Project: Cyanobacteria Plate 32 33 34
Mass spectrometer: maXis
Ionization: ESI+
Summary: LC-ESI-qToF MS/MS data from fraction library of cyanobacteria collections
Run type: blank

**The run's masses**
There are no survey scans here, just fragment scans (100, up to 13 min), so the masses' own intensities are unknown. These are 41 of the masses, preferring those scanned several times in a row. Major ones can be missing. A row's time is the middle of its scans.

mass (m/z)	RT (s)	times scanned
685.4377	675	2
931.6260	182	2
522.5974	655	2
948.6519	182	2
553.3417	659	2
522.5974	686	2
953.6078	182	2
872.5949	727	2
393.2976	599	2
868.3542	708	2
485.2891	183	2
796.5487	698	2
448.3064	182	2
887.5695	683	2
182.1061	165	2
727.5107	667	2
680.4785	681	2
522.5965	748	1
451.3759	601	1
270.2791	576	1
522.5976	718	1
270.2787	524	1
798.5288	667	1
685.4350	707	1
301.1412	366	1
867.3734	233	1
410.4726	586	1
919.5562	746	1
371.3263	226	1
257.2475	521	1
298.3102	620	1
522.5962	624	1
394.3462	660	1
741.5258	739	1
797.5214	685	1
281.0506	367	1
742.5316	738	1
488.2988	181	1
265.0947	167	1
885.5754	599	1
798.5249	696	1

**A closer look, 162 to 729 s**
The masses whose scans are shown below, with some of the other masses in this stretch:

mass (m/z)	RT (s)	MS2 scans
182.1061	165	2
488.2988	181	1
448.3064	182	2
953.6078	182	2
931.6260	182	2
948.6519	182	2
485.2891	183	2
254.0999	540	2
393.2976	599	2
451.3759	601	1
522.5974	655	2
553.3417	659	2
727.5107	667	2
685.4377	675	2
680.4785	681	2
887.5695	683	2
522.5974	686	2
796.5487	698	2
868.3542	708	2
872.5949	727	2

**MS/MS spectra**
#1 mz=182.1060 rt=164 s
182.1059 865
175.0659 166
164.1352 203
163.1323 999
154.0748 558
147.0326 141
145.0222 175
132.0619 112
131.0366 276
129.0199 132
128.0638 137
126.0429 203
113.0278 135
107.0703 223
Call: Neutral losses: C2H4 to 154.0748, C4H8 to 126.0429.

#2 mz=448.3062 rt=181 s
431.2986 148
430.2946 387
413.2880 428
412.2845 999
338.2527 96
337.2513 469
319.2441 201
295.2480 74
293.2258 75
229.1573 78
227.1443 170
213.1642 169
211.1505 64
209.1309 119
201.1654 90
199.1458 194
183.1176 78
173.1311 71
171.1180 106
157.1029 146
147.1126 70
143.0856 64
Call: Composition C26H42NO5+; not identified further. A better scan would help confirm this.
Peak formulas, by exact mass: 143.0856 C11H11+ | 183.1176 C14H15+ | 213.1642 C16H21+ | 227.1443 C16H19O+ | 229.1573 C16H21O+ | 337.2513 C24H33O+ | 412.2845 C26H38NO3+ | 430.2946 C26H40NO4+

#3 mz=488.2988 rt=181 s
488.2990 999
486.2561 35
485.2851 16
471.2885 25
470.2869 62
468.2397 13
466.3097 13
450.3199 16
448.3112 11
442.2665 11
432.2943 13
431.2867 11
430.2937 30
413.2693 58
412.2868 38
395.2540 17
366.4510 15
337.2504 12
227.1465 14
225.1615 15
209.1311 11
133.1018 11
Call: [M+Na]+ of C26H43NO6; probably glycocholic acid, CC(CCC(=O)NCC(=O)O)C1CCC2C3C(O)CC4CC(O)CCC4(C)C3CC(O)C12C or a near isomer. Likely class: Steroids and steroid derivatives.
Structure candidates for C26H43NO6 [M+Na]+, most likely first: glycocholic acid, CC(CCC(=O)NCC(=O)O)C1CCC2C3C(O)CC4CC(O)CCC4(C)C3CC(O)C12C, p=0.07 | CC(CCC(=O)NCC(=O)O)C1CCC2C3CC(O)C4CC(O)CCC4(C)C3CC(O)C12C, p=0.04 | glycohyocholic acid, CC(CCC(=O)NCC(=O)O)C1CCC2C3C(O)C(O)C4CC(O)CCC4(C)C3CCC12C, p=0.03 | CNC(=O)OC1CCC2(C)C(C1)CC(O)C1C2CC(O)C2(C)C(C(C)CCC(=O)O)CCC12, p=0.03 | something else, p=0.83
Peak formulas, by exact mass: 133.1018 C10H13+ | 395.2540 C24H36NaO3+ | 412.2868 C26H38NO3+ | 413.2693 C26H37O4+ | 442.2665 C25H39NaO5+• | 470.2869 C26H41NNaO5+ | 488.2990 precursor

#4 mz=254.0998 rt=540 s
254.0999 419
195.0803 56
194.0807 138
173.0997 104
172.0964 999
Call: Ion C10H17NNaO5+, likely [M+Na]+ of C10H17NO5; structure open. Likely class: Carboxylic acids and derivatives.
Structure candidates for C10H17NO5 [M+Na]+, most likely first: 2-[acetyl(2-acetyloxyethyl)amino]ethyl acetate, CC(=O)OCCN(CCOC(C)=O)C(C)=O, p=0.23 | CC(=O)OC1CN2CCC(O)C2C(O)C1O, p=0.07 | (2-acetamido-3-acetyloxy-2-methylpropyl) acetate, CC(=O)NC(C)(COC(C)=O)COC(C)=O, p=0.05 | CC(=O)OC1CCN2CC(O)C(O)C(O)C12, p=0.04 | something else, p=0.61
Peak formulas, by exact mass: 172.0964 C8H14NO3+ | 194.0807 C10H12NO3+ | 254.0999 precursor

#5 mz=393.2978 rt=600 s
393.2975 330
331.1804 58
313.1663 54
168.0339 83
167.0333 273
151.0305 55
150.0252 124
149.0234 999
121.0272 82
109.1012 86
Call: Ion C22H42NaO4+, likely [M+Na]+ of C22H42O4; structure open.

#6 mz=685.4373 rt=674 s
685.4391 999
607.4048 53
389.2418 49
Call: Likely Tris(2,4-di-tert-butylphenyl)phosphate, CC(C)(C)c1ccc(OP(=O)(Oc2ccc(C(C)(C)C)cc2C(C)(C)C)Oc2ccc(C(C)(C)C)cc2C(C)(C)C)c(C(C)(C)C)c1 (C42H63O4P, [M+Na]+). Another ion of the same compound would help confirm this.

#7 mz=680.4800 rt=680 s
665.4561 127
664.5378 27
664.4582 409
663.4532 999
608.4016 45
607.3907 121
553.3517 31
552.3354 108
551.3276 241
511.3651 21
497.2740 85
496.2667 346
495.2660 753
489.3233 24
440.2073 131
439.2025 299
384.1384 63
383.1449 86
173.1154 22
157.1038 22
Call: Likely Tris(2,4-di-tert-butylphenyl)phosphate, CC(C)(C)c1ccc(OP(=O)(Oc2ccc(C(C)(C)C)cc2C(C)(C)C)Oc2ccc(C(C)(C)C)cc2C(C)(C)C)c(C(C)(C)C)c1 (C42H63O4P, [M+NH4]+). Likely class: Organic phosphoric acids and derivatives.
Structure candidates for C42H63O4P [M+NH4]+, most likely first: Tris(2,4-di-tert-butylphenyl)phosphate, CC(C)(C)c1ccc(OP(=O)(Oc2ccc(C(C)(C)C)cc2C(C)(C)C)Oc2ccc(C(C)(C)C)cc2C(C)(C)C)c(C(C)(C)C)c1, p=0.78 | something else, p=0.22
Peak formulas, by exact mass: 384.1384 C21H23NO4P+ | 439.2025 C26H32O4P+ | 495.2660 C30H40O4P+ | 551.3276 C34H48O4P+ | 552.3354 C34H49O4P+• | 607.3907 C38H56O4P+ | 663.4532 C42H64O4P+

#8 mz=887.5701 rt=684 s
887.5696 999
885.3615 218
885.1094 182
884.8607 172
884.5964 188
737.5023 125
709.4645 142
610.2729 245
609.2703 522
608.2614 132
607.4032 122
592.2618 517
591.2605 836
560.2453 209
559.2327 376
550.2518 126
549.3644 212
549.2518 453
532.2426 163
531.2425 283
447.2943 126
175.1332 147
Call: Best ion formula, uncertain: C55H75N4O6+. Likely class: Tetrapyrroles and derivatives.
Structure candidates for C55H74N4O6 [M+H]+, most likely first: Bacteriochlorophyll B, CC=C1c2cc3[nH]c4c(c3C)C(=O)C(C(=O)OC)c4c3nc(cc4[nH]c(cc(n2)C1C)c(C(C)=O)c4C)C(C)C3CCC(=O)OCC=C(C)CCCC(C)CCCC(C)CCCC(C)C, p=0.23 | C=Cc1c(=CO)c2cc3nc(c4c5nc(cc6[nH]c(cc1[nH]2)c(C)c6CC)=C(C)C5=C(O)C4C(=O)OC)C(CCC(=O)OCC=C(C)CCCC(C)CCCC(C)CCCC(C)C)C3C, p=0.04 | C=Cc1c2[nH]c(c1C)C=C1NC(=C3c4[nH]c(c(C)c4C(=O)C3C(=O)OC)C=c3[nH]c(c(C=O)c3CC)=C2)C(CCC(=O)OCC=C(C)CCCC(C)CCCC(C)CCCC(C)C)C1C, p=0.04 | something else, p=0.69
Peak formulas, by exact mass: 175.1332 C9H19O3+ | 447.2943 C24H39N4O4+ | 531.2425 C35H33NO4+• | 532.2426 C30H34N3O6+ | 549.2518 C33H33N4O4+ | 549.3644 C29H49N4O6+ | 559.2327 C34H31N4O4+ | 560.2453 C36H34NO5+ | 591.2605 C35H35N4O5+ | 608.2614 C35H36N4O6+• | 609.2703 C35H37N4O6+ | 887.5696 precursor

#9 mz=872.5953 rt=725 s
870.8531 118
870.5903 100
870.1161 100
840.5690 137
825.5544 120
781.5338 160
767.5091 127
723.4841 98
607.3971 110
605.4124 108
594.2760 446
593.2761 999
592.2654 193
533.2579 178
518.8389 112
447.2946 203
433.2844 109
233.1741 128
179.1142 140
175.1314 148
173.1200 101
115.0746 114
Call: Neutral losses: CH4O to 840.5690, C3H9NO2 to 781.5338.

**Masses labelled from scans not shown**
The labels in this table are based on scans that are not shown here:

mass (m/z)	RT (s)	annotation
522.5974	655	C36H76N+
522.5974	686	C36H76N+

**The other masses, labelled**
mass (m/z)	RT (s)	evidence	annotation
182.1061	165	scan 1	unknown
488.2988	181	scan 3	likely glycocholic acid or an isomer, C26H43NO6 [M+Na]+
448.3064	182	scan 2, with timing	probably [M+H-H2O]+ of the molecule that gives 488.2988 (likely glycocholic acid or an isomer)
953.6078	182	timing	probably [2M+Na]+ of the molecule that gives 488.2988 (likely glycocholic acid or an isomer)
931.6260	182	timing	probably [2M+H]+ of the molecule that gives 488.2988 (likely glycocholic acid or an isomer)
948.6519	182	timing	probably [2M+NH4]+ of the molecule that gives 488.2988 (likely glycocholic acid or an isomer)
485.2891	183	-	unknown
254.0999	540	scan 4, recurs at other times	probably C10H17NO5 [M+Na]+ (perhaps background, or a peak's tail)
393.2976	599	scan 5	probably C22H42O4 [M+Na]+
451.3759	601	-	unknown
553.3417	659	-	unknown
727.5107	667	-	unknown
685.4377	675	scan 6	likely Tris(2,4-di-tert-butylphenyl)phosphate, C42H63O4P [M+Na]+, usually a lab contaminant
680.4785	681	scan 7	likely Tris(2,4-di-tert-butylphenyl)phosphate, C42H63O4P [M+NH4]+, usually a lab contaminant
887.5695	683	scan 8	tentatively C55H75N4O6+
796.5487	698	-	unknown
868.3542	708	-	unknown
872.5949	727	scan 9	unknown

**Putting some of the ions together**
- At 181 s, 5 masses probably come from one molecule, likely glycocholic acid or an isomer (C26H43NO6): 488.2988 [M+Na]+, 448.3064 [M+H-H2O]+, 931.6260 [2M+H]+, 953.6078 [2M+Na]+ and 948.6519 [2M+NH4]+.